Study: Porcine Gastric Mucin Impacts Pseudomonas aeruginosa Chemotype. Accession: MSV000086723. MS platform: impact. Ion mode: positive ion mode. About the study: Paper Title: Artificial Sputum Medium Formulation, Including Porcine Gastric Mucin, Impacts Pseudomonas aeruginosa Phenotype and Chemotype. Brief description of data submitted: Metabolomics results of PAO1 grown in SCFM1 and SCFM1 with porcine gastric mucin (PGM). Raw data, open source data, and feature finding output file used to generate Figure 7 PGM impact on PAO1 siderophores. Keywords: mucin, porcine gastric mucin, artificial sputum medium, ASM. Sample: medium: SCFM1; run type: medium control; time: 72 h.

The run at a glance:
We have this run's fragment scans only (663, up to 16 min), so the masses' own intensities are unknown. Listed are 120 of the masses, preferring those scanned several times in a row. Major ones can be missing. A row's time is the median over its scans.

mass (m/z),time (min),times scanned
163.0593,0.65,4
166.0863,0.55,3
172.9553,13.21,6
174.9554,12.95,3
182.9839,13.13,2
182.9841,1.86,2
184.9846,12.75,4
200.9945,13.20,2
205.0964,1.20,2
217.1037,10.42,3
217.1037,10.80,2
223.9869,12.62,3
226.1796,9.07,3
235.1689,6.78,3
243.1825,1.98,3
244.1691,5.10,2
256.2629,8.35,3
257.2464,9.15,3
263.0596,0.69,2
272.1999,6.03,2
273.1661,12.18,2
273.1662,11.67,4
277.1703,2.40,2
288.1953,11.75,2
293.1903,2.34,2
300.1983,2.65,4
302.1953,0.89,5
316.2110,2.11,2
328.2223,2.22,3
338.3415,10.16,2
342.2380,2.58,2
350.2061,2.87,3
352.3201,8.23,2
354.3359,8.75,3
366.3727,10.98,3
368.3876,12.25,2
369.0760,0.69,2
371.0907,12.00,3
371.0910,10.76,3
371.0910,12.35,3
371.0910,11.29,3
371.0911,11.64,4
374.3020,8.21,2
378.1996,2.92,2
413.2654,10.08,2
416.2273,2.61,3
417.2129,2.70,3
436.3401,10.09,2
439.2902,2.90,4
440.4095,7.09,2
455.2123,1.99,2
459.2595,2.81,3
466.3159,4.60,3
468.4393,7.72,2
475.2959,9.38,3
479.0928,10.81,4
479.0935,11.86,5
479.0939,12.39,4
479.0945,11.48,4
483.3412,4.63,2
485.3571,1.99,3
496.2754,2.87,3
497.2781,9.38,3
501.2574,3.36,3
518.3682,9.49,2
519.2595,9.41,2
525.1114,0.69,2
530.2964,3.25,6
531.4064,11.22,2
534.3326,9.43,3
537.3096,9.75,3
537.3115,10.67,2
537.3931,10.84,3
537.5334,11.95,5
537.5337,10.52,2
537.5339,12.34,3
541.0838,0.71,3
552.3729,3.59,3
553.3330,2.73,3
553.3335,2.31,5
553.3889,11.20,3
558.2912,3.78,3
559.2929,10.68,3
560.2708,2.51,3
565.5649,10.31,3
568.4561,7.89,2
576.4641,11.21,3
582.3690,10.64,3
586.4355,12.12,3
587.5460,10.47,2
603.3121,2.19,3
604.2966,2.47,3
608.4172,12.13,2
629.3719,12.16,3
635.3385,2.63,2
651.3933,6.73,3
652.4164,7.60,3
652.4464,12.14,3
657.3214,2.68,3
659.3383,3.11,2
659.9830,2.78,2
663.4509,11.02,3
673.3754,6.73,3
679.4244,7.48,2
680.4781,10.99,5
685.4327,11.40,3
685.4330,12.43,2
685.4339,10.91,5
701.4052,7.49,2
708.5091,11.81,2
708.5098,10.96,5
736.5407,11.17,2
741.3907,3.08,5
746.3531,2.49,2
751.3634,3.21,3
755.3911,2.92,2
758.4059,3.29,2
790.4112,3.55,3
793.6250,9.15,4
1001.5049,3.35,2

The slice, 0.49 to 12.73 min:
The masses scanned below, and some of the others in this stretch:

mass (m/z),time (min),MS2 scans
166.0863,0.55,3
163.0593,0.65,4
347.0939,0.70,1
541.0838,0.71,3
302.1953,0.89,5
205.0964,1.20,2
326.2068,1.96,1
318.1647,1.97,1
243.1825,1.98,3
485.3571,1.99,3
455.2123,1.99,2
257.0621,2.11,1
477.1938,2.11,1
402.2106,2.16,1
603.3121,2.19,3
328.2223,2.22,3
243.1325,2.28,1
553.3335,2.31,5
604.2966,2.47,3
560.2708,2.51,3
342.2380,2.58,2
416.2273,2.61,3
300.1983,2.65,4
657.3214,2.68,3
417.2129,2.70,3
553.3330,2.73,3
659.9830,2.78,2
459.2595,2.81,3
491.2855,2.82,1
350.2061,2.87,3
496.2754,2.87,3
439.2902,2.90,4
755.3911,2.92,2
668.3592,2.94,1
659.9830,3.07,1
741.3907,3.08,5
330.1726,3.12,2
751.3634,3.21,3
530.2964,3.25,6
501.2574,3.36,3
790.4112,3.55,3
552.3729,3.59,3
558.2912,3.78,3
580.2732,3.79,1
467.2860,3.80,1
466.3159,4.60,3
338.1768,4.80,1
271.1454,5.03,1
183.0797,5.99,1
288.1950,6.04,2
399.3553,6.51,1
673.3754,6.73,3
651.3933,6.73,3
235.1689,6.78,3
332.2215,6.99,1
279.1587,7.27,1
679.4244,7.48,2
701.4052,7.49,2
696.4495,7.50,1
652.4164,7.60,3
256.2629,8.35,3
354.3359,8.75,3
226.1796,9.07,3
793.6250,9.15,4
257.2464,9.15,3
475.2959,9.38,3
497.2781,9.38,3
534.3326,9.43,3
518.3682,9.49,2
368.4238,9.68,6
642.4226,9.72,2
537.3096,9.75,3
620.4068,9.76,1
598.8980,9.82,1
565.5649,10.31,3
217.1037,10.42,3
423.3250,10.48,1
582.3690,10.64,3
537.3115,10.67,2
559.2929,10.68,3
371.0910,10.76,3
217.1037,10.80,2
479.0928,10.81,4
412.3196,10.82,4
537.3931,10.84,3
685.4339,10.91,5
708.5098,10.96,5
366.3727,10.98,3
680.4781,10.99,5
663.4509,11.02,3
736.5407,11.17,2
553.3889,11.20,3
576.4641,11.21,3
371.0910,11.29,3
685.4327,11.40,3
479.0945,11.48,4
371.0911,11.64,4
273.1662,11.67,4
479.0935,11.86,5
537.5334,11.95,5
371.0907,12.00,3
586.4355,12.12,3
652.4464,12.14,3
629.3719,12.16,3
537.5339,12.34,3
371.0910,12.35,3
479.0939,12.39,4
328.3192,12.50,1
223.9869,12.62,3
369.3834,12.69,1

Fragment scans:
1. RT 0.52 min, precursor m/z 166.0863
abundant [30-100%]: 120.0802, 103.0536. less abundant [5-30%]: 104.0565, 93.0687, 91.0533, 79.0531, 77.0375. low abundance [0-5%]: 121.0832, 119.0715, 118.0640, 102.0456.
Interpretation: [M+H]+, C9H11NO2, NC(Cc1ccccc1)C(=O)O, Phenylalanine [level 2].
Peak formulas, by exact mass: 120.0802 C8H10N+ phenylalanine immonium; 118.0640 C8H8N+; 103.0536 C8H7+; 93.0687 C7H9+ (piece *Cc1ccccc1); 91.0533 C7H7+ benzyl/tropylium; 79.0531 C6H7+ (piece *c1ccccc1); 77.0375 C6H5+ phenyl

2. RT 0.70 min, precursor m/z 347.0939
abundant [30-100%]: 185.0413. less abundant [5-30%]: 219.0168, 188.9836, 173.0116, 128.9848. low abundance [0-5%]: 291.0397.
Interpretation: Ion formula probably C12H20NaO10+.
Peak formulas, by exact mass: 185.0413 C6H10NaO5+

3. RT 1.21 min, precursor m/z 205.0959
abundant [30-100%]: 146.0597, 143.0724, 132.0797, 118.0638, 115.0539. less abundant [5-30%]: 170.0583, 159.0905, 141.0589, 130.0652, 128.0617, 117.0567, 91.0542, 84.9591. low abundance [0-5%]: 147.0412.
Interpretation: Likely formula C11H12N2O2 ([M+H]+, ion C11H13N2O2+).
Peak formulas, by exact mass: 170.0583 C11H8NO+; 159.0905 C10H11N2+; 146.0597 C9H8NO+; 143.0724 C10H9N+•; 132.0797 C9H10N+; 130.0652 C9H8N+; 118.0638 C8H8N+; 117.0567 C8H7N+•; 115.0539 C9H7+; 91.0542 C7H7+

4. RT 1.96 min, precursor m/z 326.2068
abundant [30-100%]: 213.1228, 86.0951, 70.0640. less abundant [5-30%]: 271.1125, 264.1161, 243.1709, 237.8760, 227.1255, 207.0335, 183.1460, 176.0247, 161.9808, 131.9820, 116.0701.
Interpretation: Tentatively Ile-Pro-Pro, CCC(C)C(N)C(=O)N1CCCC1C(=O)N1CCCC1C(=O)O or a related isomer (C16H27N3O4, [M+H]+).
Peak formulas, by exact mass: 243.1709 C12H23N2O3+; 213.1228 C10H17N2O3+; 116.0701 C5H10NO2+; 86.0951 C5H12N+; 70.0640 C4H8N+
Structure candidates for C16H27N3O4 [M+H]+, most likely first: Ile-Pro-Pro, CCC(C)C(N)C(=O)N1CCCC1C(=O)N1CCCC1C(=O)O, p=0.34; Leu-Pro-Pro, CC(C)CC(N)C(=O)N1CCCC1C(=O)N1CCCC1C(=O)O, p=0.30; not listed, p=0.36

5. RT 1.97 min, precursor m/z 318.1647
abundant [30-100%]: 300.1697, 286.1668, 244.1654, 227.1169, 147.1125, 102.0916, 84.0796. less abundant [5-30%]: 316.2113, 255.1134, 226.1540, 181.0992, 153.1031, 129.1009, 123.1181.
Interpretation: Ion formula probably C13H24N3O6+. The call may need more than this one scan.

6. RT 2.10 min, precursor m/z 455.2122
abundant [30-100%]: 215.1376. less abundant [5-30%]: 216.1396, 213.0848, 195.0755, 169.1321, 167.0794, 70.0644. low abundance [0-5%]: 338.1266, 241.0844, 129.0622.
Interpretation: Likely formula C20H30N4O8 ([M+H]+, ion C20H31N4O8+).
Peak formulas, by exact mass: 215.1376 C10H19N2O3+; 213.0848 C9H13N2O4+; 195.0755 C9H11N2O3+; 169.1321 C9H17N2O+; 70.0644 C4H8N+
Structure candidates for C20H30N4O8 [M+H]+, most likely first: CC(C)C(NC(=O)C1CCCN1C(=O)C(CCC(=O)O)NC(=O)C1CCC(=O)N1)C(=O)O (in silico), p=0.22; not listed, p=0.78

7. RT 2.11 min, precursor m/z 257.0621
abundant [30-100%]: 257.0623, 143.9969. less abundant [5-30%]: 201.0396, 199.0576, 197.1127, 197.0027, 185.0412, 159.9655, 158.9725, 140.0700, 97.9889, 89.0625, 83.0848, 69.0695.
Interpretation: By mass alone: 69.0695 C5H9+.

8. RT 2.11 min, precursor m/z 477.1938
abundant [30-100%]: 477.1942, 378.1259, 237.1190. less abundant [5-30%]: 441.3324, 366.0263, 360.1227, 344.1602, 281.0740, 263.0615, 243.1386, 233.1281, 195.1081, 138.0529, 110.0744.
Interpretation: Likely formula C20H30N4O8 ([M+Na]+, ion C20H30N4NaO8+). Another ion of the same compound would help confirm this.
Peak formulas, by exact mass: 477.1942 C20H30N4NaO8+ (precursor); 344.1602 C18H22N3O4+; 195.1081 C5H15N4O4+

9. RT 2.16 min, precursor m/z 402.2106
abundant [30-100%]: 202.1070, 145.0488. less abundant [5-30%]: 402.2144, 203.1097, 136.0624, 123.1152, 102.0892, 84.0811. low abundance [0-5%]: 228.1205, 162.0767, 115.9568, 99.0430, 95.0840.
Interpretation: Likely formula C19H31NO8 ([M+H]+, ion C19H32NO8+).
Peak formulas, by exact mass: 402.2144 C19H32NO8+ (precursor); 202.1070 C9H16NO4+; 145.0488 C6H9O4+; 123.1152 C9H15+; 95.0840 C7H11+; 84.0811 C5H10N+
Structure candidates for C19H31NO8 [M+H]+, most likely first: CC1(C)CC(OC(=O)CCC(=O)O)CC(C)(C)N1CCOC(=O)CCC(=O)O (in silico), p=0.22; not listed, p=0.78

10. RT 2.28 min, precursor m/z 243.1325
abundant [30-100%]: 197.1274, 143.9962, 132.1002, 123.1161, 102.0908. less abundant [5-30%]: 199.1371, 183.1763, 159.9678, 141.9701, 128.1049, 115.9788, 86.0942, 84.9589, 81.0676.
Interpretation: Losses from the precursor: CH2O2 to 197.1274. Ranked ion formulas (unconfirmed): C11H19N2O4+, score 0.32.

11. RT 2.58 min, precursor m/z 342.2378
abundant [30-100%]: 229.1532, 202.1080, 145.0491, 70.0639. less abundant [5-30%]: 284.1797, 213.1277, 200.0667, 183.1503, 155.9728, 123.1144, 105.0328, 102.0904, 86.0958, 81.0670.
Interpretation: [M+H]+ of C17H31N3O4; probably diprotin A, CCC(C)C(N)C(=O)N1CCCC1C(=O)NC(C(=O)O)C(C)CC or a near isomer.
Peak formulas, by exact mass: 229.1532 C11H21N2O3+; 213.1277 C15H17O+; 200.0667 C7H10N3O4+; 145.0491 C6H9O4+; 105.0328 C7H5O+; 102.0904 C5H12NO+; 86.0958 C5H12N+; 70.0639 C4H8N+
Structure candidates for C17H31N3O4 [M+H]+, most likely first: diprotin A, CCC(C)C(N)C(=O)N1CCCC1C(=O)NC(C(=O)O)C(C)CC, p=0.22; Ile-Pro-Leu, CCC(C)C(N)C(=O)N1CCCC1C(=O)NC(CC(C)C)C(=O)O, p=0.05; Leu-Pro-Ile, CCC(C)C(NC(=O)C1CCCN1C(=O)C(N)CC(C)C)C(=O)O, p=0.03; not listed, p=0.70

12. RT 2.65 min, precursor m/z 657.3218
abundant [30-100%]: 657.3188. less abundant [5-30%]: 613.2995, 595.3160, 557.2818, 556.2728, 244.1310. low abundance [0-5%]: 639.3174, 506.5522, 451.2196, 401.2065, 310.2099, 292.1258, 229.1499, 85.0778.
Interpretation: Likely formula C30H46N6O9 ([M+Na]+, ion C30H46N6NaO9+). Another ion of the same compound would help confirm this.

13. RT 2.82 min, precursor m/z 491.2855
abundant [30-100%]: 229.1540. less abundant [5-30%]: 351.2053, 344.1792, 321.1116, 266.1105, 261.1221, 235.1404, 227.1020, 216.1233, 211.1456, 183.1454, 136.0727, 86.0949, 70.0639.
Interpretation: Likely formula C25H38N4O6 ([M+H]+, ion C25H39N4O6+).
Peak formulas, by exact mass: 351.2053 C22H27N2O2+; 344.1792 C15H26N3O6+; 266.1105 C12H16N3O4+; 261.1221 C14H17N2O3+; 229.1540 C11H21N2O3+; 227.1020 C10H15N2O4+; 216.1233 C10H18NO4+; 86.0949 C5H12N+; 70.0639 C4H8N+
Structure candidates for C25H38N4O6 [M+H]+, most likely first: tyrosyl-l-valyl-l-prolyl-l-leucine, CC(C)CC(NC(=O)C1CCCN1C(=O)C(NC(=O)C(N)Cc1ccc(O)cc1)C(C)C)C(=O)O, p=0.31; CCC(C)C(NC(=O)C1CCCN1C(=O)C(NC(=O)C(N)Cc1ccc(O)cc1)C(C)C)C(=O)O (in silico), p=0.03; CCC(C)C(NC(=O)C1CCCN1C(=O)C(Cc1ccc(O)cc1)NC(=O)C(N)C(C)C)C(=O)O (in silico), p=0.03; not listed, p=0.63

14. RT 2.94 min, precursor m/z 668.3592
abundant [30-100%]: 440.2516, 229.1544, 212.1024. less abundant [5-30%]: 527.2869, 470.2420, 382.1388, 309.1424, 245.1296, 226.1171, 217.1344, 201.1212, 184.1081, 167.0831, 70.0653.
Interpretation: By mass alone: 70.0653 C4H8N+. Possible markers: 70.0653 (proline immonium).

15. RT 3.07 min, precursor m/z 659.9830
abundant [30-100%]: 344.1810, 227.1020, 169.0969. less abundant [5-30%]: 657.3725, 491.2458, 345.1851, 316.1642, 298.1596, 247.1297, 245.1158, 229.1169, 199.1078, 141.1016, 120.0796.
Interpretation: By mass alone: 120.0796 C8H10N+.

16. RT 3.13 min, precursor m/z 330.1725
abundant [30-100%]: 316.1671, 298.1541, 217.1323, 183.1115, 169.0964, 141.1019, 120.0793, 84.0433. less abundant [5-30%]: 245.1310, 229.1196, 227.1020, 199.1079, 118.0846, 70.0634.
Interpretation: By mass alone: 118.0846 C5H12NO2+.

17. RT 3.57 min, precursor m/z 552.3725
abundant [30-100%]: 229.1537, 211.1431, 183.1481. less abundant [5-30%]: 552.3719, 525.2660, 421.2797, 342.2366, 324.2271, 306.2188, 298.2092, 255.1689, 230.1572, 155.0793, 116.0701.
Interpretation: Likely formula C28H49N5O6 ([M+H]+, ion C28H50N5O6+).
Peak formulas, by exact mass: 552.3719 C28H50N5O6+ (precursor); 421.2797 C22H37N4O4+; 342.2366 C17H32N3O4+; 324.2271 C17H30N3O3+; 306.2188 C19H30O3+•; 255.1689 C13H23N2O3+; 229.1537 C11H21N2O3+; 211.1431 C11H19N2O2+; 183.1481 C10H19N2O+; 155.0793 C5H9N5O+•; 116.0701 C5H10NO2+
Structure candidates for C28H49N5O6 [M+H]+, most likely first: CCC(C)C(N)C(=O)N1CCCC1C(=O)NC(C(=O)N1CCCC1C(=O)NC(C(=O)O)C(C)CC)C(C)CC (in silico), p=0.15; CC(C)CC(N)C(=O)N1CCCC1C(=O)NC(CC(C)C)C(=O)N1CCCC1C(=O)NC(CC(C)C)C(=O)O, p=0.07; not listed, p=0.78

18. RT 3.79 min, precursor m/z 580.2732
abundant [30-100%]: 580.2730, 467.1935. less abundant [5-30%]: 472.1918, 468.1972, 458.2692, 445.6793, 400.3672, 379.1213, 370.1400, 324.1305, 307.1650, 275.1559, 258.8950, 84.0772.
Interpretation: Likely formula C28H39N5O7 ([M+Na]+, ion C28H39N5NaO7+). Another ion of the same compound would help confirm this.
Peak formulas, by exact mass: 580.2730 C28H39N5NaO7+ (precursor); 275.1559 C10H24N2NaO5+

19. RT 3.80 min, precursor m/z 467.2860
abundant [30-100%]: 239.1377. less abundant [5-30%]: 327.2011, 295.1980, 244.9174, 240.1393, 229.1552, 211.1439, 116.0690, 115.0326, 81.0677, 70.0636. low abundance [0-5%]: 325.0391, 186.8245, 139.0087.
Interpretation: Ion formula probably C23H39N4O6+.
Peak formulas, by exact mass: 327.2011 C15H27N4O4+; 239.1377 C12H19N2O3+; 229.1552 C11H21N2O3+; 211.1439 C11H19N2O2+

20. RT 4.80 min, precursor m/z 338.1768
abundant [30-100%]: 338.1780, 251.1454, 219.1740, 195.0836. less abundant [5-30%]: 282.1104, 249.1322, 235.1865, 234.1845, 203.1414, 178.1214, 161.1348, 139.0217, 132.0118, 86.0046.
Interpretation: Tentatively CC(C)(C)c1cc(C2NC(C(=O)O)CS2)cc(C(C)(C)C)c1O (C18H27NO3S, [M+H]+).
Peak formulas, by exact mass: 338.1780 C18H28NO3S+ (precursor); 251.1454 C15H23OS+; 234.1845 C15H24NO+; 219.1740 C15H23O+; 203.1414 C14H19O+; 195.0836 C11H15OS+; 178.1214 C11H16NO+; 161.1348 C9H21S+; 139.0217 C7H7OS+; 132.0118 C4H6NO2S+; 86.0046 C3H4NS+
Structure candidates for C18H27NO3S [M+H]+, most likely first: CC(C)(C)c1cc(C2NC(C(=O)O)CS2)cc(C(C)(C)C)c1O, p=0.63; not listed, p=0.37

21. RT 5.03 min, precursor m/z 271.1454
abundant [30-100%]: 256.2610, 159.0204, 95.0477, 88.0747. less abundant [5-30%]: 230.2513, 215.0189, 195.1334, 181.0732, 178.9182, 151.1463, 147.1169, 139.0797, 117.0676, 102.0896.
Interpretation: By mass alone: 147.1169 C11H15+, 88.0747 C4H10NO+.

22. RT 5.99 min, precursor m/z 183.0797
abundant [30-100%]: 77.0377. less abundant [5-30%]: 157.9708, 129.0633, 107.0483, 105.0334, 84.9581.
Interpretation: Tentatively Benzophenone, O=C(c1ccccc1)c1ccccc1 (C13H10O, [M+H]+).
Peak formulas, by exact mass: 107.0483 C7H7O+; 105.0334 C7H5O+; 77.0377 C6H5+
Structure candidates for C13H10O [M+H]+, most likely first: Benzophenone, O=C(c1ccccc1)c1ccccc1, p=0.61; 1-phenylhepta-2,4-diyn-1-one, CCC#CC#CC(=O)c1ccccc1, p=0.05; Carlina oxide, C(#Cc1ccco1)Cc1ccccc1, p=0.04; not listed, p=0.30

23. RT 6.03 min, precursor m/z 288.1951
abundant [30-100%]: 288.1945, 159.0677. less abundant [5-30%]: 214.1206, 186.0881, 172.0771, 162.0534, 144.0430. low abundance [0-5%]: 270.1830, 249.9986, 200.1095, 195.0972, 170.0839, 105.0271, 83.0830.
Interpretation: Ion formula C18H26NO2+; adduct and structure open. This scan alone may not settle the call.
Peak formulas, by exact mass: 288.1945 C18H26NO2+ (precursor); 270.1830 C18H24NO+; 214.1206 C14H16NO+; 162.0534 C9H8NO2+; 159.0677 C10H9NO+•; 144.0430 C9H6NO+

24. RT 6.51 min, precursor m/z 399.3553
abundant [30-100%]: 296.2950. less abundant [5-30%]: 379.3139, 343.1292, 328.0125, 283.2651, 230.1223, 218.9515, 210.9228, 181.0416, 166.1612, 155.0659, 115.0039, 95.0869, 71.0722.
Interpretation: Likely formula C23H46N2O3 ([M+H]+, ion C23H47N2O3+).
Peak formulas, by exact mass: 296.2950 C19H38NO+
Structure candidates for C23H46N2O3 [M+H]+, most likely first: pendecamaine, CCCCCCCCCCCCCCCC(=O)NCCC[N+](C)(C)CC(=O)[O-], p=0.47; not listed, p=0.53

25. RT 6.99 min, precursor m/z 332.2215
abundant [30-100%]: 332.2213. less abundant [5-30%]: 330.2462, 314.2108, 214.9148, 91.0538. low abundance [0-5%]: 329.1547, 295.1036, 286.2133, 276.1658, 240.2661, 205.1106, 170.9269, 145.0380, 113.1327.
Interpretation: Ion formula probably C20H30NO3+.
Peak formulas, by exact mass: 332.2213 C20H30NO3+ (precursor); 314.2108 C20H28NO2+; 286.2133 C19H28NO+; 113.1327 C8H17+; 91.0538 C7H7+

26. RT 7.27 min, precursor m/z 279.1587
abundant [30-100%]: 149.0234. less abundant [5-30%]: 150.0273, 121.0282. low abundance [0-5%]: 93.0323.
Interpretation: Likely formula C16H22O4 ([M+H]+, ion C16H23O4+).
Peak formulas, by exact mass: 149.0234 C8H5O3+; 121.0282 C7H5O2+; 93.0323 C6H5O+

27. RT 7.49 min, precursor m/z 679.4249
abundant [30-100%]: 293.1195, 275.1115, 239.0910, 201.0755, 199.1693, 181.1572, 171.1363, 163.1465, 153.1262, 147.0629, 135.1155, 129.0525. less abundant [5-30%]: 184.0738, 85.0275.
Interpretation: Tentatively CCCCCCCCCC(CC(=O)OC(CCCCCCC)CC(=O)O)OC1OC(C)C(O)C(O)C1OC1OC(C)C(O)C(O)C1O or a related isomer (C34H62O13, [M+H]+).
Peak formulas, by exact mass: 275.1115 C12H19O7+; 239.0910 C12H15O5+; 201.0755 C9H13O5+; 199.1693 C12H23O2+; 181.1572 C12H21O+; 171.1363 C10H19O2+; 163.1465 C12H19+; 153.1262 C10H17O+; 135.1155 C10H15+; 85.0275 C4H5O2+
Structure candidates for C34H62O13 [M+H]+, most likely first: CCCCCCCCCC(CC(=O)OC(CCCCCCC)CC(=O)O)OC1OC(C)C(O)C(O)C1OC1OC(C)C(O)C(O)C1O, p=0.18; CCCCCCCCCC(CC(=O)O)OC(=O)CC(CCCCCCC)OC1OC(C)C(O)C(O)C1OC1OC(C)C(O)C(O)C1O, p=0.14; not listed, p=0.68

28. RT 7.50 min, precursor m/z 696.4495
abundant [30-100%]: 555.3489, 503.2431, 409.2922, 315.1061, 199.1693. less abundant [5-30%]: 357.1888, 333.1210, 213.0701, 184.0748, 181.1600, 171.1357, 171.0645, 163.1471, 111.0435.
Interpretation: Elutes with scan 27, and together they fit one molecule, C34H62O13, as [M+H]+ there and [M+NH4]+ here. That would make the ion C34H66NO13+.
Peak formulas, by exact mass: 357.1888 C18H29O7+; 333.1210 C17H19NO6+•; 315.1061 C14H19O8+; 213.0701 C17H9+; 199.1693 C12H23O2+; 184.0748 C12H10NO+; 171.0645 C8H11O4+; 163.1471 C12H19+; 111.0435 C6H7O2+

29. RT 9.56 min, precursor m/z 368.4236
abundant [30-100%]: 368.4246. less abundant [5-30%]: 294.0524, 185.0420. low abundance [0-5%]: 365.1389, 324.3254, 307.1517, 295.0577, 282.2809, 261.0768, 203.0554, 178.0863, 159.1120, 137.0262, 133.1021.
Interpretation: Ion formula probably C25H54N+. This scan alone may not settle the call.

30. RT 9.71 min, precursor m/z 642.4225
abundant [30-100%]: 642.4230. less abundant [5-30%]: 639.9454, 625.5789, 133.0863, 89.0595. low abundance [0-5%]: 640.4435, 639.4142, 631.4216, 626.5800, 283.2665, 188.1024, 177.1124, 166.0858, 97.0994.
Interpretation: By mass alone: 133.0863 C6H13O3+, 89.0595 C4H9O2+. Possible markers: 133.0863 (polyethylene glycol unit), 89.0595 (polyethylene glycol unit).

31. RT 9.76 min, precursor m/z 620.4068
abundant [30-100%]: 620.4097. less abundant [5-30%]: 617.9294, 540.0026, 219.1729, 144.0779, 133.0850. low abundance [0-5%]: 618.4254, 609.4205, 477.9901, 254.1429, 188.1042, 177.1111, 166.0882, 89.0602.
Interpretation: By mass alone: 89.0602 C4H9O2+. Possible markers: 89.0602 (polyethylene glycol unit).

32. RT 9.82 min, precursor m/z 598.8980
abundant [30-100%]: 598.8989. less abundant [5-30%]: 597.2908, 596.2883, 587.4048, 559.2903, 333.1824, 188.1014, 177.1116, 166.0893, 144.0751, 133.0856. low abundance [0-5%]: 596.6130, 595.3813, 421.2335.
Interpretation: By mass alone: 144.0751 C5H10N3O2+.

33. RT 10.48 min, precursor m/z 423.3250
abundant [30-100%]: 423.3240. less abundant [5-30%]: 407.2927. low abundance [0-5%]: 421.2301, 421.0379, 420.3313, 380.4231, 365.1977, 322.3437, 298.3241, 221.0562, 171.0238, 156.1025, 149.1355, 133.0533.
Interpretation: Ion formula probably C29H43O2+.

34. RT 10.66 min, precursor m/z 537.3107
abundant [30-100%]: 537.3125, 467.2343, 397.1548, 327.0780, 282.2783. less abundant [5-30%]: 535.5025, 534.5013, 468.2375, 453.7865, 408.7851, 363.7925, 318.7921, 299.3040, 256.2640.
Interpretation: Ion formula probably C33H46O4P+. Much of the strong signal is not assigned to this ion.

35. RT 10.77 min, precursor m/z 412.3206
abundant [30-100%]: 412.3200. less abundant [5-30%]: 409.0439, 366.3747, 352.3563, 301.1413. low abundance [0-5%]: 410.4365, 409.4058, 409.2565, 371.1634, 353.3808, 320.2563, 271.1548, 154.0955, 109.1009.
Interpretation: Ion formula probably C27H42NO2+.

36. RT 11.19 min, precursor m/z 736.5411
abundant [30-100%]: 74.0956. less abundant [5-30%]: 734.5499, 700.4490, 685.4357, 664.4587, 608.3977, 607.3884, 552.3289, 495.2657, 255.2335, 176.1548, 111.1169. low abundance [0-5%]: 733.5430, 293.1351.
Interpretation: By mass alone: 111.1169 C8H15+, 74.0956 C4H12N+.

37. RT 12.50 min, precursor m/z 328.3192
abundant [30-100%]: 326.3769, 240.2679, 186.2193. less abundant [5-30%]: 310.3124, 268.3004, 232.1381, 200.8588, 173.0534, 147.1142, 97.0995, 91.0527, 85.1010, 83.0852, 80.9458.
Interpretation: Ion formula probably C20H42NO2+. This scan alone may not settle the call. Much of the strong signal is not assigned to this ion.

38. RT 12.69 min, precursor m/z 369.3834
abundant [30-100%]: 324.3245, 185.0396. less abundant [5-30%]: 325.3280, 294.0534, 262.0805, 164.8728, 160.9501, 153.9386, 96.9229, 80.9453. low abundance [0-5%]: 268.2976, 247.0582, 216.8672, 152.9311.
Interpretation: Likely formula C23H48N2O ([M+H]+, ion C23H49N2O+).
Peak formulas, by exact mass: 324.3245 C21H42NO+; 268.2976 C18H38N+
Structure candidates for C23H48N2O [M+H]+, most likely first: Stearamidopropyl dimethylamine, CCCCCCCCCCCCCCCCCC(=O)NCCCN(C)C, p=0.33; N-[3-(dimethylamino)propyl]-16-methylheptadecanamide, CC(C)CCCCCCCCCCCCCCC(=O)NCCCN(C)C, p=0.10; not listed, p=0.57

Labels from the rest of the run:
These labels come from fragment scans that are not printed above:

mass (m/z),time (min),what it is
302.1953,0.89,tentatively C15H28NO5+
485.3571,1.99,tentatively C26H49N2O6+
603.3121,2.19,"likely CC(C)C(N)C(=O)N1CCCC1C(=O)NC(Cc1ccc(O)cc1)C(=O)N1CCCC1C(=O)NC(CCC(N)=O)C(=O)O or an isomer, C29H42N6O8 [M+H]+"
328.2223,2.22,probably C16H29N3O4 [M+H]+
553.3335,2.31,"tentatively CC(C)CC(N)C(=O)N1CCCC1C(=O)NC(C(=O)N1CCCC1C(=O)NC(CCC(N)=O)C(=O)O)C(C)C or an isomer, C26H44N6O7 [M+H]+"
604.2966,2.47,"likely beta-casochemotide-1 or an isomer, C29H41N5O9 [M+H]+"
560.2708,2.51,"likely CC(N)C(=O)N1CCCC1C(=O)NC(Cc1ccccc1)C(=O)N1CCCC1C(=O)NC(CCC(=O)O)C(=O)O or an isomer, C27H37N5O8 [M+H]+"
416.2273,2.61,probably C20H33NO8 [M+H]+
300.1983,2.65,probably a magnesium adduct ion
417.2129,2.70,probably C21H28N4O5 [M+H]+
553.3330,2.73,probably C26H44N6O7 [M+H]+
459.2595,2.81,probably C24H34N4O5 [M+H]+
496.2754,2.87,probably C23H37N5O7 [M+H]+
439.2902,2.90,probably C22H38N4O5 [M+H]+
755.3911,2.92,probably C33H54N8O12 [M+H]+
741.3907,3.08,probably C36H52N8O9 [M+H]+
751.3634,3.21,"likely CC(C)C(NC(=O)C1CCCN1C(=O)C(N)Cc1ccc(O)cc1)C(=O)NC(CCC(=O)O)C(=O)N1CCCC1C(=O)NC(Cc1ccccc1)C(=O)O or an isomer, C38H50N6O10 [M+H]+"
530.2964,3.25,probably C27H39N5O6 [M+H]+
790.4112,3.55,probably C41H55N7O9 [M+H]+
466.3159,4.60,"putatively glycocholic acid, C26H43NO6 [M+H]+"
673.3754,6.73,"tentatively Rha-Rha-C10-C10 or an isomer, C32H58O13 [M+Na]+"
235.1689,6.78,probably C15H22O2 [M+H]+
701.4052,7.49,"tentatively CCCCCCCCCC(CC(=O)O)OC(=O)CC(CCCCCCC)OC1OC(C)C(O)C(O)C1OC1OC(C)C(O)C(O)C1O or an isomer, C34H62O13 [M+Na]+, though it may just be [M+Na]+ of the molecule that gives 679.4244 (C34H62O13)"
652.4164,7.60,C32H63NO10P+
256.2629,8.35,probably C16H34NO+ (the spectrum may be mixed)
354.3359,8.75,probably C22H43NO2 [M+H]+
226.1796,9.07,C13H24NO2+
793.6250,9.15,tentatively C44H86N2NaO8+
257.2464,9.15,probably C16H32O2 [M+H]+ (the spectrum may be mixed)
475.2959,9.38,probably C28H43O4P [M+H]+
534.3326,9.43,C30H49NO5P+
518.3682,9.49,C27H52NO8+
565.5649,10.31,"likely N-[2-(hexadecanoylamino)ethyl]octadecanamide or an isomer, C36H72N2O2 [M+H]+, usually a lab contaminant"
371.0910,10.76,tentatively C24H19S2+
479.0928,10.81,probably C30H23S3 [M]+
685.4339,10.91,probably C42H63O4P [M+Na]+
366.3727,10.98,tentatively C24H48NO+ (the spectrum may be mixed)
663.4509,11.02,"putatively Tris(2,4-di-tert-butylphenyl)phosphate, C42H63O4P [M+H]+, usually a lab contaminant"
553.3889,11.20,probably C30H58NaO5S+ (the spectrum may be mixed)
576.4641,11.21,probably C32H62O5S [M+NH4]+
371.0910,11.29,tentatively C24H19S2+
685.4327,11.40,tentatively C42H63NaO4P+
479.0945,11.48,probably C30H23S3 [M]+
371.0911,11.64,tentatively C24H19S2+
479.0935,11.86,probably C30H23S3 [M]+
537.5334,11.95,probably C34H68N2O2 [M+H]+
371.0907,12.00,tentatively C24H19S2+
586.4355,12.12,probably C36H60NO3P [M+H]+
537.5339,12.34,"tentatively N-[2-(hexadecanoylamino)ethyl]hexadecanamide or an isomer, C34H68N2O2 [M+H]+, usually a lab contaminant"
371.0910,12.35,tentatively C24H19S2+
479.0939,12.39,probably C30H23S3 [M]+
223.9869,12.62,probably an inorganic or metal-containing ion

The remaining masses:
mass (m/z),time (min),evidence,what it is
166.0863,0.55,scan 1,"putatively Phenylalanine, C9H11NO2 [M+H]+"
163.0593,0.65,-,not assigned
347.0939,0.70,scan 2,tentatively C12H20NaO10+
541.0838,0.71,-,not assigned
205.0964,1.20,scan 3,probably C11H12N2O2 [M+H]+
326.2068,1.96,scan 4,"tentatively Ile-Pro-Pro or an isomer, C16H27N3O4 [M+H]+"
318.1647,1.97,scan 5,tentatively C13H24N3O6+
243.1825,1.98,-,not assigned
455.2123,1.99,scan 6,probably C20H30N4O8 [M+H]+
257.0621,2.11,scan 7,not assigned
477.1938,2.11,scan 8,probably C20H30N4O8 [M+Na]+
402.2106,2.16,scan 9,probably C19H31NO8 [M+H]+
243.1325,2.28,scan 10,not assigned
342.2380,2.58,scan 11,"likely diprotin A or an isomer, C17H31N3O4 [M+H]+"
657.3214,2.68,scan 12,probably C30H46N6O9 [M+Na]+
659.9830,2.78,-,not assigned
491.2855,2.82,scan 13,probably C25H38N4O6 [M+H]+
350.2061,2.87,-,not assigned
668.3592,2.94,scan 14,not assigned
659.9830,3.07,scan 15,not assigned
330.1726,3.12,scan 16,not assigned
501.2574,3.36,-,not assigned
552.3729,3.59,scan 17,probably C28H49N5O6 [M+H]+
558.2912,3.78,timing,probably [M+H]+ of the molecule that gives 580.2732 (C28H39N5O7)
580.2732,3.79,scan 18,probably C28H39N5O7 [M+Na]+
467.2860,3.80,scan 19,tentatively C23H39N4O6+
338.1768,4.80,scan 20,"tentatively CC(C)(C)c1cc(C2NC(C(=O)O)CS2)cc(C(C)(C)C)c1O, C18H27NO3S [M+H]+"
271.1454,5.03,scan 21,not assigned
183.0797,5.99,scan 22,"tentatively Benzophenone, C13H10O [M+H]+, usually a lab contaminant"
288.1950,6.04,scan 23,probably C18H26NO2+
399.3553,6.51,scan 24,probably C23H46N2O3 [M+H]+
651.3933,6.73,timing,probably [M+H]+ of the molecule that gives 673.3754 (tentatively Rha-Rha-C10-C10 or an isomer)
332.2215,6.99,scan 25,tentatively C20H30NO3+
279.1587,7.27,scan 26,probably C16H22O4 [M+H]+
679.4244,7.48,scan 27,"tentatively CCCCCCCCCC(CC(=O)OC(CCCCCCC)CC(=O)O)OC1OC(C)C(O)C(O)C1OC1OC(C)C(O)C(O)C1O or an isomer, C34H62O13 [M+H]+"
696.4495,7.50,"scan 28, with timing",probably [M+NH4]+ of the molecule that gives 679.4244 (C34H62O13)
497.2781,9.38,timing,probably [M+Na]+ of the molecule that gives 475.2959 (C28H43O4P)
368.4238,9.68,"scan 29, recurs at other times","tentatively C25H54N+ (perhaps background, or a peak's tail)"
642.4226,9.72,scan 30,not assigned
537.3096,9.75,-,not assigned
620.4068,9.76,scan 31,not assigned
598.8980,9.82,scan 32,not assigned
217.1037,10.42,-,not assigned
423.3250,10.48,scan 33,tentatively C29H43O2+
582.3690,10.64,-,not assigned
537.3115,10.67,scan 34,tentatively C33H46O4P+ (the spectrum may be mixed)
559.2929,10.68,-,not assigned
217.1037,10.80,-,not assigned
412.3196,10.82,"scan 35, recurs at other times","tentatively C27H42NO2+ (perhaps background, or a peak's tail)"
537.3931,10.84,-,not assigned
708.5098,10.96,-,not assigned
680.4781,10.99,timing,"probably [M+NH4]+ of the molecule that gives 663.4509 (putatively Tris(2,4-di-tert-butylphenyl)phosphate), usually a lab contaminant"
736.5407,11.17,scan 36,not assigned
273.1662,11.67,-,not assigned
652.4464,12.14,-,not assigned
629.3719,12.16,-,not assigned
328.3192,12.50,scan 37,tentatively C20H42NO2+ (the spectrum may be mixed)
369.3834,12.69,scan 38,probably C23H48N2O [M+H]+

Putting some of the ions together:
- At 3.79 min, 2 masses probably come from one molecule, C28H39N5O7: 580.2732 [M+Na]+ and 558.2912 [M+H]+.
- At 6.73 min, 2 masses probably come from one molecule, tentatively Rha-Rha-C10-C10 or an isomer (C32H58O13): 673.3754 [M+Na]+ and 651.3933 [M+H]+.
- At 7.48 min, 2 masses probably come from one molecule, tentatively CCCCCCCCCC(CC(=O)OC(CCCCCCC)CC(=O)O)OC1OC(C)C(O)C(O)C1OC1OC(C)C(O)C(O)C1O or an isomer (C34H62O13): 679.4244 [M+H]+ and 696.4495 [M+NH4]+.
- At 9.38 min, 2 masses probably come from one molecule, C28H43O4P: 475.2959 [M+H]+ and 497.2781 [M+Na]+.
- At 11.02 min, 2 masses probably come from one molecule, putatively Tris(2,4-di-tert-butylphenyl)phosphate (C42H63O4P), usually a lab contaminant: 663.4509 [M+H]+ and 680.4781 [M+NH4]+.